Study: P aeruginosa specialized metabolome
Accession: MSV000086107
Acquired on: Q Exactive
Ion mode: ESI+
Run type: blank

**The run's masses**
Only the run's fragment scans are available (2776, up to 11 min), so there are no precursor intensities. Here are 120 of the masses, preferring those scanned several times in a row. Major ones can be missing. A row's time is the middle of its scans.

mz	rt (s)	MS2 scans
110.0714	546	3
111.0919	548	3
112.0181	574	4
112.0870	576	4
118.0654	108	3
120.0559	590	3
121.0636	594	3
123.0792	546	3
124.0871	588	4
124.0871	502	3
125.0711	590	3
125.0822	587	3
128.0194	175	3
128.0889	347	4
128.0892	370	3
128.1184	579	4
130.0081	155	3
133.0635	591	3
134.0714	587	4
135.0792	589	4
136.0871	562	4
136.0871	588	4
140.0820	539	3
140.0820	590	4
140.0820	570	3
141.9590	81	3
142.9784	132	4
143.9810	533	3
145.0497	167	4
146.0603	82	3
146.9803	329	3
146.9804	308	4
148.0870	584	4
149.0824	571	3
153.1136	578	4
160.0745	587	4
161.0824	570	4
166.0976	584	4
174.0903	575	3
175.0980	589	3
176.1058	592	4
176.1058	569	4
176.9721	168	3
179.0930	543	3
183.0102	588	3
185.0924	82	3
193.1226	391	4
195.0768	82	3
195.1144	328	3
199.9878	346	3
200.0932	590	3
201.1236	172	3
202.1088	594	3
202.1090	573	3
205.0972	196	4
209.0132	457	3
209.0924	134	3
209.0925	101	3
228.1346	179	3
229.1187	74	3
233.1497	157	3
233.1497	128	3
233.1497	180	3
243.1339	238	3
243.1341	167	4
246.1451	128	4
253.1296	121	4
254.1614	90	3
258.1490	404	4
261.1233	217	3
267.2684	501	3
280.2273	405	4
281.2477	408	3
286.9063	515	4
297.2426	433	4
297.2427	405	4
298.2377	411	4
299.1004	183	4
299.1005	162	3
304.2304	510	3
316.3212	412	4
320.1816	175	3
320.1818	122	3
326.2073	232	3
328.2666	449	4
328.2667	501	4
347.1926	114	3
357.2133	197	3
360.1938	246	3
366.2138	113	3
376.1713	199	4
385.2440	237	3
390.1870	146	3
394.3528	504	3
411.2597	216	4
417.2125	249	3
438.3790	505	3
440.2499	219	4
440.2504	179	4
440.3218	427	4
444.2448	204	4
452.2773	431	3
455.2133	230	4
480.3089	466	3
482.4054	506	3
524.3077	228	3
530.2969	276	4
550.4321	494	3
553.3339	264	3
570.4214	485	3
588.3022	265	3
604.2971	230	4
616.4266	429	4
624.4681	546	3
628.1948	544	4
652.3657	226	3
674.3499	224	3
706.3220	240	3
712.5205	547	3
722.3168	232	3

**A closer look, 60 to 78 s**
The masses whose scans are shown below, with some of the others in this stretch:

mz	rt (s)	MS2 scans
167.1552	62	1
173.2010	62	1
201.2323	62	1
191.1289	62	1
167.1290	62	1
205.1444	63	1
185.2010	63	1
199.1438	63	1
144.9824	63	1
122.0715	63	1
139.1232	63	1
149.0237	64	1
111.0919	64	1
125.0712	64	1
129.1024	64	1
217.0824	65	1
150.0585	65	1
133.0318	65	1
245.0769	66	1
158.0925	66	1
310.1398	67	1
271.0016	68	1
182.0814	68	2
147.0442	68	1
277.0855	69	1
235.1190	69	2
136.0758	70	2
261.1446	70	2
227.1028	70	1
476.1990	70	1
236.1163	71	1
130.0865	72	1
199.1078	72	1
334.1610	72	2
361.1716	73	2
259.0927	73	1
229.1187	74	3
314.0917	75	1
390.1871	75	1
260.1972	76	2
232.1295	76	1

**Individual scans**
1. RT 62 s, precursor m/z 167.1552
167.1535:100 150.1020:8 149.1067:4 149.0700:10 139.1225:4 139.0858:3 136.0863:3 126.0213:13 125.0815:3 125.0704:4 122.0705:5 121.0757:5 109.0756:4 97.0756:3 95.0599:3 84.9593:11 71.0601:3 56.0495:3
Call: Fragments with one fitting formula: 139.1225 C8H15N2+, 109.0756 C6H9N2+, 97.0756 C5H9N2+, 95.0599 C5H7N2+, 71.0601 C3H7N2+, 56.0495 C3H6N+. No confident formula. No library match.

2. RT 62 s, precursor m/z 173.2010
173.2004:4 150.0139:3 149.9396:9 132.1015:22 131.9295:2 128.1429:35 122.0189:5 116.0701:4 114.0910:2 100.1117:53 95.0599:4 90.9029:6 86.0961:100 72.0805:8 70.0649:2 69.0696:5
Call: C10H25N2+; most likely C10H24N2 as [M+H]+. No structure assigned. Estimated probability 0.95. Likely class: Organonitrogen compounds.
Annotated peaks: m/z 173.2004 C10H25N2+ (precursor) | m/z 128.1429 C8H18N+ (loss of C2H7N) | m/z 100.1117 C6H14N+ (loss of C4H11N) | m/z 86.0961 C5H12N+ (loss of C5H13N) | m/z 72.0805 C4H10N+ (loss of C6H15N) | m/z 69.0696 C5H9+

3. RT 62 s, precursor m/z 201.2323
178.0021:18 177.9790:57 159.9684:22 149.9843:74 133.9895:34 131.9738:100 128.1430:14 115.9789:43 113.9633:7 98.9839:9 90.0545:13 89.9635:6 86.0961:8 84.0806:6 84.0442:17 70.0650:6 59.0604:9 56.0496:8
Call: Tentative composition C12H29N2+. This spectrum alone may not be enough to confirm it. Much of the strong signal is not assigned to this ion.

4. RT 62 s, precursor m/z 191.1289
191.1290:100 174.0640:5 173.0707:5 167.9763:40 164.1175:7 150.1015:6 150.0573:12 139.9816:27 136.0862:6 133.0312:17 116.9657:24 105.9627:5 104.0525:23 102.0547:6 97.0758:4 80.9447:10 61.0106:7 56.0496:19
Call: Losses from the precursor: HCN to 164.1175. Fragments with one fitting formula: 97.0758 C5H9N2+, 56.0496 C3H6N+. No confident formula. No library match.

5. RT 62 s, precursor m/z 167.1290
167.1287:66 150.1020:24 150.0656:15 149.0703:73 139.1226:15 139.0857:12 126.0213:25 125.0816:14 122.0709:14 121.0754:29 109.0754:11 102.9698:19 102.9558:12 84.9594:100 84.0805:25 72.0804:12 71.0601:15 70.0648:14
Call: Composition C8H15N4+; not identified further. Another ion of the same compound would help confirm this.

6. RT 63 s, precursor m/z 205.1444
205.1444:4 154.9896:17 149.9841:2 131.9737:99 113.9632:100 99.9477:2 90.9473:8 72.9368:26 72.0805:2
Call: Reads as inorganic or metal-containing ion. Estimated probability 0.80.

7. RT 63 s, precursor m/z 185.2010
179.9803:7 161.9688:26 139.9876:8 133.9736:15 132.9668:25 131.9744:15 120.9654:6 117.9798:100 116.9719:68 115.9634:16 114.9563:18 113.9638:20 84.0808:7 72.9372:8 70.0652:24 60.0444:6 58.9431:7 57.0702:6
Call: Fragments with one fitting formula: 84.0808 C5H10N+, 70.0652 C4H8N+, 57.0702 C4H9+. Often a marker: 70.0652 (proline immonium); isomers are possible. No confident formula. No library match.

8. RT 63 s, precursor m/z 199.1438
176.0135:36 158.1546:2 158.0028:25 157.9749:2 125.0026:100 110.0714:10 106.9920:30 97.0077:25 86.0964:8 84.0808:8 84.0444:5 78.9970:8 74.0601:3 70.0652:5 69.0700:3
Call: Tentative composition C10H19N2O2+. Another ion of the same compound would help confirm this. Much of the strong signal is not assigned to this ion.

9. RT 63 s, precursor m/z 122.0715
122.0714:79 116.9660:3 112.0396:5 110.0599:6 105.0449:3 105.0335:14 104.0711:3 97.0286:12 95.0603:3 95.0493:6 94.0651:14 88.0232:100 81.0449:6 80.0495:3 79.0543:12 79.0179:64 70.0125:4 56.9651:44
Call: Composition C6H8N3+; not identified further. Possibly formed in the source.

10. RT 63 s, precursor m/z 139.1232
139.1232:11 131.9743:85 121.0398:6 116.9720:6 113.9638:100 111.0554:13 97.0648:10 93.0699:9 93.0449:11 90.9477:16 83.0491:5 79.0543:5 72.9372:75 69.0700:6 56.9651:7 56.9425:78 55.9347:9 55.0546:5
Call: Tentative composition C8H15N2+. This spectrum alone may not be enough to confirm it. Much of the strong signal is not assigned to this ion.

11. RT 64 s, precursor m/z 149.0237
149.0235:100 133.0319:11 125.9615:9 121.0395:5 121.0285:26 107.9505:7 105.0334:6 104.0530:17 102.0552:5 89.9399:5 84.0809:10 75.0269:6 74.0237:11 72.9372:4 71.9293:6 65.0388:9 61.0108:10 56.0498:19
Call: Losses from the precursor: CO to 121.0285, CO2 to 105.0334. Fragments with one fitting formula: 102.0552 C4H8NO2+, 74.0237 C2H4NO2+. No confident formula. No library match.

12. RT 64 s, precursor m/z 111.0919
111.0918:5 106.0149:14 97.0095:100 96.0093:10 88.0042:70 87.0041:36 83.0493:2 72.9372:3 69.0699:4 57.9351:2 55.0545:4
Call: Tentative composition C6H11N2+. Another ion of the same compound would help confirm this. Much of the strong signal is not assigned to this ion.

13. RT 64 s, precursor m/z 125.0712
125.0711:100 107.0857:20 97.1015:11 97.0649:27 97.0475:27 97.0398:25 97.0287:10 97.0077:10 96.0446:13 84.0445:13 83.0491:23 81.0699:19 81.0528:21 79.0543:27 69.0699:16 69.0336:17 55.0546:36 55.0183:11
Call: Composition C6H9N2O+; not identified further. Estimated probability 0.91.
Annotated peaks: m/z 125.0711 C6H9N2O+ (precursor) | m/z 97.0398 C4H5N2O+ (loss of C2H4) | m/z 96.0446 C5H6NO+ (loss of CH3N) | m/z 84.0445 C4H6NO+ (loss of C2H3N) | m/z 83.0491 C5H7O+ (loss of CH2N2) | m/z 69.0699 C5H9+ (loss of CN2O) | m/z 69.0336 C4H5O+ (loss of C2H4N2) | m/z 55.0546 C4H7+ (loss of C2H2N2O) | m/z 55.0183 C3H3O+ (loss of C3H6N2)

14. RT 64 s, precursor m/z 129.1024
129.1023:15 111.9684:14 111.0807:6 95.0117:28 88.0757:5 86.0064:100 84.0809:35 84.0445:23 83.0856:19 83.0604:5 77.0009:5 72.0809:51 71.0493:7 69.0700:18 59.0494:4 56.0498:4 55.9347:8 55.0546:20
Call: Tentative composition C6H13N2O+. Possibly formed in the source.

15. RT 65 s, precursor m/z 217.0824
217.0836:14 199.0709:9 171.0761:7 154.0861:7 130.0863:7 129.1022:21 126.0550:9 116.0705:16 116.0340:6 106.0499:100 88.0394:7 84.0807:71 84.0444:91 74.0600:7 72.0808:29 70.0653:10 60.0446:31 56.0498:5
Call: Composition C8H13N2O5+; not identified further. Estimated probability 1.00. Likely class: Carboxylic acids and derivatives.
Annotated peaks: m/z 217.0836 C8H13N2O5+ (precursor) | m/z 199.0709 C8H11N2O4+ (loss of H2O) | m/z 171.0761 C7H11N2O3+ (loss of CH2O2) | m/z 130.0863 C6H12NO2+ (loss of C2HNO3) | m/z 129.1022 C6H13N2O+ (loss of C2O4) | m/z 126.0550 C6H8NO2+ (loss of C2H5NO3) | m/z 116.0705 C5H10NO2+ (loss of C3H3NO3) | m/z 116.0340 C4H6NO3+ (loss of C4H7NO2) | m/z 106.0499 C3H8NO3+ (loss of C5H5NO2) | m/z 88.0394 C3H6NO2+ (loss of C5H7NO3) | m/z 84.0807 C5H10N+ (loss of C3H3NO5) | m/z 84.0444 C4H6NO+ (loss of C4H7NO4) | m/z 74.0600 C3H8NO+ (loss of C5H5NO4) | m/z 72.0808 C4H10N+ (loss of C4H3NO5) | m/z 70.0653 C4H8N+ (loss of C4H5NO5) | m/z 60.0446 C2H6NO+ (loss of C6H7NO4) | m/z 56.0498 C3H6N+ (loss of C5H7NO5)

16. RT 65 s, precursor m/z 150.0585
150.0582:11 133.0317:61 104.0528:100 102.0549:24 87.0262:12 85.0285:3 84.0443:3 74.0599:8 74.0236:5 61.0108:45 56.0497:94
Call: [M+H]+ of Methionine (C5H11NO2S); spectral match. S(C)CCC(N)C(=O)O.
Annotated peaks: m/z 150.0582 C5H12NO2S+ (precursor) | m/z 133.0317 C5H9O2S+ (loss of NH3) | m/z 104.0528 C4H10NS+ (loss of CH2O2) | m/z 102.0549 C4H8NO2+ (loss of CH4S) | m/z 87.0262 C4H7S+ (loss of CH5NO2) | m/z 85.0285 C4H5O2+ | m/z 84.0443 C4H6NO+ | m/z 74.0599 C3H8NO+ (loss of C2H4OS) | m/z 74.0236 C2H4NO2+ (loss of C3H8S) | m/z 61.0108 C2H5S+ (loss of C3H7NO2) | m/z 56.0497 C3H6N+ (loss of C2H6O2S)

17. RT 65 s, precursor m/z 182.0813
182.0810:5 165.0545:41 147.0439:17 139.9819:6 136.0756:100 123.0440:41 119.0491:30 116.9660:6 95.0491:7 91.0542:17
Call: Composition C9H12NO3+; not identified further. Estimated probability 1.00. Likely class: Carboxylic acids and derivatives.
Annotated peaks: m/z 182.0810 C9H12NO3+ (precursor) | m/z 165.0545 C9H9O3+ (loss of NH3) | m/z 147.0439 C9H7O2+ (loss of H2O + NH3) | m/z 136.0756 C8H10NO+ (loss of CH2O2) | m/z 123.0440 C7H7O2+ (loss of C2H5NO) | m/z 119.0491 C8H7O+ (loss of CH5NO2) | m/z 95.0491 C6H7O+ (loss of C3H5NO2) | m/z 91.0542 C7H7+ (loss of C2H5NO3)

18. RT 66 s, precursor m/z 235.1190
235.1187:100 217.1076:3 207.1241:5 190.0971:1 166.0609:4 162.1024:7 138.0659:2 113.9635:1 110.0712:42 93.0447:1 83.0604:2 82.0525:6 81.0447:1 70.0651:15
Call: Composition C11H15N4O2+; not identified further. Estimated probability 1.00. Likely class: Carboxylic acids and derivatives.
Annotated peaks: m/z 235.1187 C11H15N4O2+ (precursor) | m/z 217.1076 C11H13N4O+ (loss of H2O) | m/z 207.1241 C10H15N4O+ (loss of CO) | m/z 166.0609 C7H8N3O2+ (loss of C4H7N) | m/z 162.1024 C9H12N3+ (loss of C2H3NO2) | m/z 138.0659 C6H8N3O+ (loss of C5H7NO) | m/z 110.0712 C5H8N3+ (loss of C6H7NO2) | m/z 83.0604 C4H7N2+ (loss of C7H8N2O2) | m/z 70.0651 C4H8N+ (loss of C7H7N3O2)

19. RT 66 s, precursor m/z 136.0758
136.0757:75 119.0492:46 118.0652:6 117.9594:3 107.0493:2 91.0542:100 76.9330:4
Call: Composition C8H10NO+; not identified further. Possibly formed in the source. Estimated probability 1.00.
Annotated peaks: m/z 136.0757 C8H10NO+ (precursor) | m/z 119.0492 C8H7O+ (loss of NH3) | m/z 118.0652 C8H8N+ (loss of H2O) | m/z 91.0542 C7H7+ (loss of CH3NO)

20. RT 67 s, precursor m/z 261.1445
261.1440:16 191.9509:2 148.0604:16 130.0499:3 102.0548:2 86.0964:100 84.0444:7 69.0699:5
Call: C11H20N2O5, [M+H]+: Leu-Glu or an isomer (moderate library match). CC(C)CC(N)C(=O)NC(CCC(=O)O)C(=O)O Ambiguous: Isoleucylglutamate (CCC(C)C(N)C(=O)NC(CCC(=O)O)C(=O)O) fits too. Belongs to Organic acids and derivatives > Carboxylic acids and derivatives.
Annotated peaks: m/z 261.1440 C11H21N2O5+ (precursor) | m/z 148.0604 C5H10NO4+ (loss of C6H11NO) | m/z 130.0499 C5H8NO3+ (loss of C6H13NO2) | m/z 102.0548 C4H8NO2+ (loss of C7H13NO3) | m/z 86.0964 C5H12N+ (loss of C6H9NO5) | m/z 84.0444 C4H6NO+ (loss of C7H15NO4) | m/z 69.0699 C5H9+ (loss of C6H12N2O5)

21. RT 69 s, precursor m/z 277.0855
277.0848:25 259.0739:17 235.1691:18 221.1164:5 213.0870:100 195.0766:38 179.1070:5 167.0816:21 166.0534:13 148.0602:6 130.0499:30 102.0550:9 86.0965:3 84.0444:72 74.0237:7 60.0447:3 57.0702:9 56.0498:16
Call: Composition C10H17N2O5S+; not identified further. Estimated probability 1.00.
Annotated peaks: m/z 277.0848 C10H17N2O5S+ (precursor) | m/z 259.0739 C10H15N2O4S+ (loss of H2O) | m/z 213.0870 C9H13N2O4+ (loss of CH4OS) | m/z 195.0766 C9H11N2O3+ | m/z 167.0816 C8H11N2O2+ (loss of C2H6O3S) | m/z 166.0534 C5H12NO3S+ (loss of C5H5NO2) | m/z 148.0602 C5H10NO4+ (loss of C5H7NOS) | m/z 130.0499 C5H8NO3+ (loss of C5H9NO2S) | m/z 102.0550 C4H8NO2+ (loss of C6H9NO3S) | m/z 84.0444 C4H6NO+ (loss of C6H11NO4S) | m/z 74.0237 C2H4NO2+ | m/z 57.0702 C4H9+ | m/z 56.0498 C3H6N+

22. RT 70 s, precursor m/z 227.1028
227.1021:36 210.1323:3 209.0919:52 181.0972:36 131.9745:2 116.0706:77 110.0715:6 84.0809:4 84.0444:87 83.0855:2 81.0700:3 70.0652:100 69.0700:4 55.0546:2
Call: Level 2: PyroGlu-Pro | C10H14N2O4 | [M+H]+ | O=C1CCC(C(=O)N2CCCC2C(=O)O)N1 Stereochemistry is not determined. Belongs to Organic acids and derivatives / Carboxylic acids and derivatives.
Annotated peaks: m/z 227.1021 C10H15N2O4+ (precursor) | m/z 209.0919 C10H13N2O3+ (loss of H2O) | m/z 181.0972 C9H13N2O2+ (loss of CH2O2) | m/z 116.0706 C5H10NO2+ (loss of C5H5NO2) | m/z 84.0809 C5H10N+ (loss of C5H5NO4) | m/z 84.0444 C4H6NO+ (piece *C1CCC(=O)N1) | m/z 70.0652 C4H8N+ pyrrolinium (proline/pyrrolidine immonium)

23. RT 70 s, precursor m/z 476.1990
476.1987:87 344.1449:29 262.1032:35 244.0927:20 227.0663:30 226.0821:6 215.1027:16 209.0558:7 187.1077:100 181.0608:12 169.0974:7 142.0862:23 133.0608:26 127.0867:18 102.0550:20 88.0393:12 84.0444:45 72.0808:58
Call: C18H30N5O10+; most likely C18H29N5O10 as [M+H]+. No structure assigned. Estimated probability 0.96. Likely class: Polypeptides.
Chance of each structure for C18H29N5O10 [M+H]+: 20% CC(C)C(NC(=O)C(N)CC(=O)O)C(=O)NC(CCC(=O)O)C(=O)NC(CC(N)=O)C(=O)O (in silico) | 80% none of these
Annotated peaks: m/z 476.1987 C18H30N5O10+ (precursor) | m/z 344.1449 C14H22N3O7+ (loss of C4H8N2O3) | m/z 262.1032 C9H16N3O6+ | m/z 244.0927 C9H14N3O5+ | m/z 227.0663 C9H11N2O5+ | m/z 226.0821 C9H12N3O4+ | m/z 215.1027 C9H15N2O4+ | m/z 209.0558 C9H9N2O4+ | m/z 187.1077 C8H15N2O3+ | m/z 181.0608 C8H9N2O3+ | m/z 169.0974 C8H13N2O2+ | m/z 142.0862 C7H12NO2+ | m/z 133.0608 C4H9N2O3+ | m/z 127.0867 C6H11N2O+ | m/z 102.0550 C4H8NO2+ | m/z 88.0393 C3H6NO2+ | m/z 84.0444 C4H6NO+ | m/z 72.0808 C4H10N+

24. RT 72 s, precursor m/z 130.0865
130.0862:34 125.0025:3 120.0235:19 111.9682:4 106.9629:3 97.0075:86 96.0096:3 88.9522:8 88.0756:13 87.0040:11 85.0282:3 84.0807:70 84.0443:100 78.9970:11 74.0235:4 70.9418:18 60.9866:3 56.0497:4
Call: Composition C6H12NO2+; not identified further. Estimated probability 1.00.
Chance of each structure for C6H11NO2 [M+H]+: 28% Pipecolic acid, O=C(O)C1CCCCN1 | 4% 2-iminohexanoic acid, CCCCC(=N)C(=O)O | 3% 2-imino-3-methylpentanoic acid, CCC(C)C(=N)C(=O)O | 65% none of these
Annotated peaks: m/z 130.0862 C6H12NO2+ (precursor) | m/z 88.0756 C4H10NO+ (loss of C2H2O) | m/z 84.0807 C5H10N+ (loss of CH2O2) | m/z 84.0443 C4H6NO+ (loss of C2H6O) | m/z 74.0235 C2H4NO2+ (loss of C4H8) | m/z 56.0497 C3H6N+ (loss of C3H6O2)

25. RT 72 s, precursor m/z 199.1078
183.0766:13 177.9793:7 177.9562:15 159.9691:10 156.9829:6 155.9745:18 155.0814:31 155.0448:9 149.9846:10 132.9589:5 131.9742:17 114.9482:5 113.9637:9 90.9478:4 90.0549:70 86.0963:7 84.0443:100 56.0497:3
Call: Composition C9H15N2O3+; not identified further. Estimated probability 0.99.
Annotated peaks: m/z 183.0766 C8H11N2O3+ (loss of CH4) | m/z 155.0814 C7H11N2O2+ (loss of C2H4O) | m/z 155.0448 C6H7N2O3+ (loss of C3H8) | m/z 90.0549 C3H8NO2+ (loss of C6H7NO) | m/z 86.0963 C5H12N+ (loss of C4H3NO3) | m/z 84.0443 C4H6NO+ (loss of C5H9NO2)

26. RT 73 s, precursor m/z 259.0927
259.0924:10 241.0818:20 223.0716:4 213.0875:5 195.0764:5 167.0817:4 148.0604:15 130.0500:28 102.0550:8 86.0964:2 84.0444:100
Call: Composition C10H15N2O6+; not identified further. Estimated probability 1.00. Likely class: Carboxylic acids and derivatives.
Annotated peaks: m/z 259.0924 C10H15N2O6+ (precursor) | m/z 241.0818 C10H13N2O5+ (loss of H2O) | m/z 213.0875 C9H13N2O4+ (loss of CH2O2) | m/z 195.0764 C9H11N2O3+ (loss of CH2O2 + H2O) | m/z 148.0604 C5H10NO4+ (loss of C5H5NO2) | m/z 130.0500 C5H8NO3+ (loss of C5H7NO3) | m/z 102.0550 C4H8NO2+ (loss of C6H7NO4) | m/z 84.0444 C4H6NO+ (loss of C6H9NO5)

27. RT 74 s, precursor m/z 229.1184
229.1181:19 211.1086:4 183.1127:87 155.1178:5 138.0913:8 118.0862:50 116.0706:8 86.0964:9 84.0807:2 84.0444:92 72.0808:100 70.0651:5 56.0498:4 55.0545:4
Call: Composition C10H17N2O4+; not identified further. Estimated probability 1.00. Likely class: Carboxylic acids and derivatives.
Annotated peaks: m/z 229.1181 C10H17N2O4+ (precursor) | m/z 211.1086 C10H15N2O3+ (loss of H2O) | m/z 183.1127 C9H15N2O2+ (loss of CH2O2) | m/z 155.1178 C8H15N2O+ (loss of C2H2O3) | m/z 138.0913 C8H12NO+ (loss of C2H5NO3) | m/z 118.0862 C5H12NO2+ (loss of C5H5NO2) | m/z 116.0706 C5H10NO2+ (loss of C5H7NO2) | m/z 86.0964 C5H12N+ (loss of C5H5NO4) | m/z 84.0444 C4H6NO+ (loss of C6H11NO3) | m/z 72.0808 C4H10N+ (loss of C6H7NO4) | m/z 70.0651 C4H8N+ (loss of C6H9NO4) | m/z 55.0545 C4H7+ (loss of C6H10N2O4)

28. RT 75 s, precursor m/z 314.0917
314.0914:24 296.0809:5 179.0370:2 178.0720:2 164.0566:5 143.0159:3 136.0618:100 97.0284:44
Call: Putatively 5'-Deoxy-5'-(methylsulfinyl)adenosine (C11H15N5O4S, [M+H]+): CS(=O)CC1OC(n2cnc3c(N)ncnc32)C(O)C1O Stereochemistry is not determined. Compound class: 5'-deoxyribonucleosides.
Annotated peaks: m/z 314.0914 C11H16N5O4S+ (precursor) | m/z 178.0720 C7H8N5O+ (loss of C4H8O3S) | m/z 164.0566 C6H6N5O+ (loss of C5H10O3S) | m/z 143.0159 C6H7O2S+ (loss of C5H9N5O2) | m/z 136.0618 C5H6N5+ protonated adenine | m/z 97.0284 C5H5O2+

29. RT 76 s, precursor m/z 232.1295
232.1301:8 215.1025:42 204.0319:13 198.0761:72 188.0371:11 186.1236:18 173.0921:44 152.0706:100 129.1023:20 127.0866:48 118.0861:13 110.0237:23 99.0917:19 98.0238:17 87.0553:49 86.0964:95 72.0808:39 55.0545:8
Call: C9H18N3O4+; most likely C9H17N3O4 as [M+H]+. No structure assigned. Estimated probability 0.99.
Chance of each structure for C9H17N3O4 [M+H]+: 32% Asn-Val, CC(C)C(NC(=O)C(N)CC(N)=O)C(=O)O | 68% none of these
Annotated peaks: m/z 232.1301 C9H18N3O4+ (precursor) | m/z 215.1025 C9H15N2O4+ (loss of NH3) | m/z 186.1236 C8H16N3O2+ (loss of CH2O2) | m/z 173.0921 C7H13N2O3+ (loss of C2H5NO) | m/z 152.0706 C8H10NO2+ | m/z 129.1023 C6H13N2O+ (loss of C3H5NO3) | m/z 127.0866 C6H11N2O+ (loss of C3H7NO3) | m/z 118.0861 C5H12NO2+ (loss of C4H6N2O2) | m/z 110.0237 C5H4NO2+ | m/z 99.0917 C5H11N2+ (loss of C4H7NO4) | m/z 98.0238 C4H4NO2+ (loss of C5H14N2O2) | m/z 87.0553 C3H7N2O+ (loss of C6H11NO3) | m/z 86.0964 C5H12N+ (loss of C4H6N2O4) | m/z 72.0808 C4H10N+ (loss of C5H8N2O4) | m/z 55.0545 C4H7+ (loss of C5H11N3O4)

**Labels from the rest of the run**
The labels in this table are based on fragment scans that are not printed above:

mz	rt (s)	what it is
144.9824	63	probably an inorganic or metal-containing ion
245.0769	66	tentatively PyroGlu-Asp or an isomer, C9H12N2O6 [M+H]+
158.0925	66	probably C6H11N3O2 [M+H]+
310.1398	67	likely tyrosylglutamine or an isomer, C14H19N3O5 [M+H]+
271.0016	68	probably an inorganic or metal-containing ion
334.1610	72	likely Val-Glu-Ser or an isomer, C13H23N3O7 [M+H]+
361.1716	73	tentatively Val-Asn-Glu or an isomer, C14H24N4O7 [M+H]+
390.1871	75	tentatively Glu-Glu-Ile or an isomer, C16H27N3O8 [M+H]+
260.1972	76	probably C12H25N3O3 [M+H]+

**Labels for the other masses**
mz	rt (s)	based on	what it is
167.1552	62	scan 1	unlabelled
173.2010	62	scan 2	probably C10H24N2 [M+H]+
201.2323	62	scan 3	tentatively C12H29N2+ (the spectrum may be mixed)
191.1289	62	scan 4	unlabelled
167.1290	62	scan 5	probably C8H15N4+
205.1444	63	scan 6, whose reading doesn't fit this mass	unlabelled
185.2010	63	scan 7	unlabelled
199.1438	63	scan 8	tentatively C10H19N2O2+ (the spectrum may be mixed)
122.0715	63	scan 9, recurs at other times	probably C6H8N3+ (perhaps background, or a peak's tail)
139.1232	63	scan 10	tentatively C8H15N2+ (the spectrum may be mixed)
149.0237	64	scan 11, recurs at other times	unlabelled (perhaps background, or a peak's tail)
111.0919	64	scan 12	tentatively C6H11N2+ (the spectrum may be mixed)
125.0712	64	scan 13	C6H9N2O+
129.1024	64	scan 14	tentatively C6H13N2O+
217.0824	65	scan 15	C8H13N2O5+
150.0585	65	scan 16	putatively Methionine, C5H11NO2S [M+H]+
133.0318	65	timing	probably [M+H-NH3]+ of the molecule that gives 150.0585 (putatively Methionine)
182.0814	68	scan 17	C9H12NO3+
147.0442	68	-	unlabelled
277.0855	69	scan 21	C10H17N2O5S+
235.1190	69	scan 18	C11H15N4O2+
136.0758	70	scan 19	C8H10NO+
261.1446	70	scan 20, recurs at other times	tentatively Leu-Glu or an isomer, C11H20N2O5 [M+H]+ (perhaps background, or a peak's tail)
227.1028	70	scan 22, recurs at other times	putatively PyroGlu-Pro, C10H14N2O4 [M+H]+ (perhaps background, or a peak's tail)
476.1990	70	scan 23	probably C18H29N5O10 [M+H]+
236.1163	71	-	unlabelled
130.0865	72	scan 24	C6H12NO2+
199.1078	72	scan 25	C9H15N2O3+
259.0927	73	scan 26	C10H15N2O6+
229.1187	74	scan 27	C10H17N2O4+
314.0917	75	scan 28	putatively 5'-Deoxy-5'-(methylsulfinyl)adenosine, C11H15N5O4S [M+H]+
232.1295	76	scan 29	probably C9H17N3O4 [M+H]+

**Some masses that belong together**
- At 65 s, 2 masses probably come from one molecule, putatively Methionine (C5H11NO2S): 150.0585 [M+H]+ and 133.0318 [M+H-NH3]+.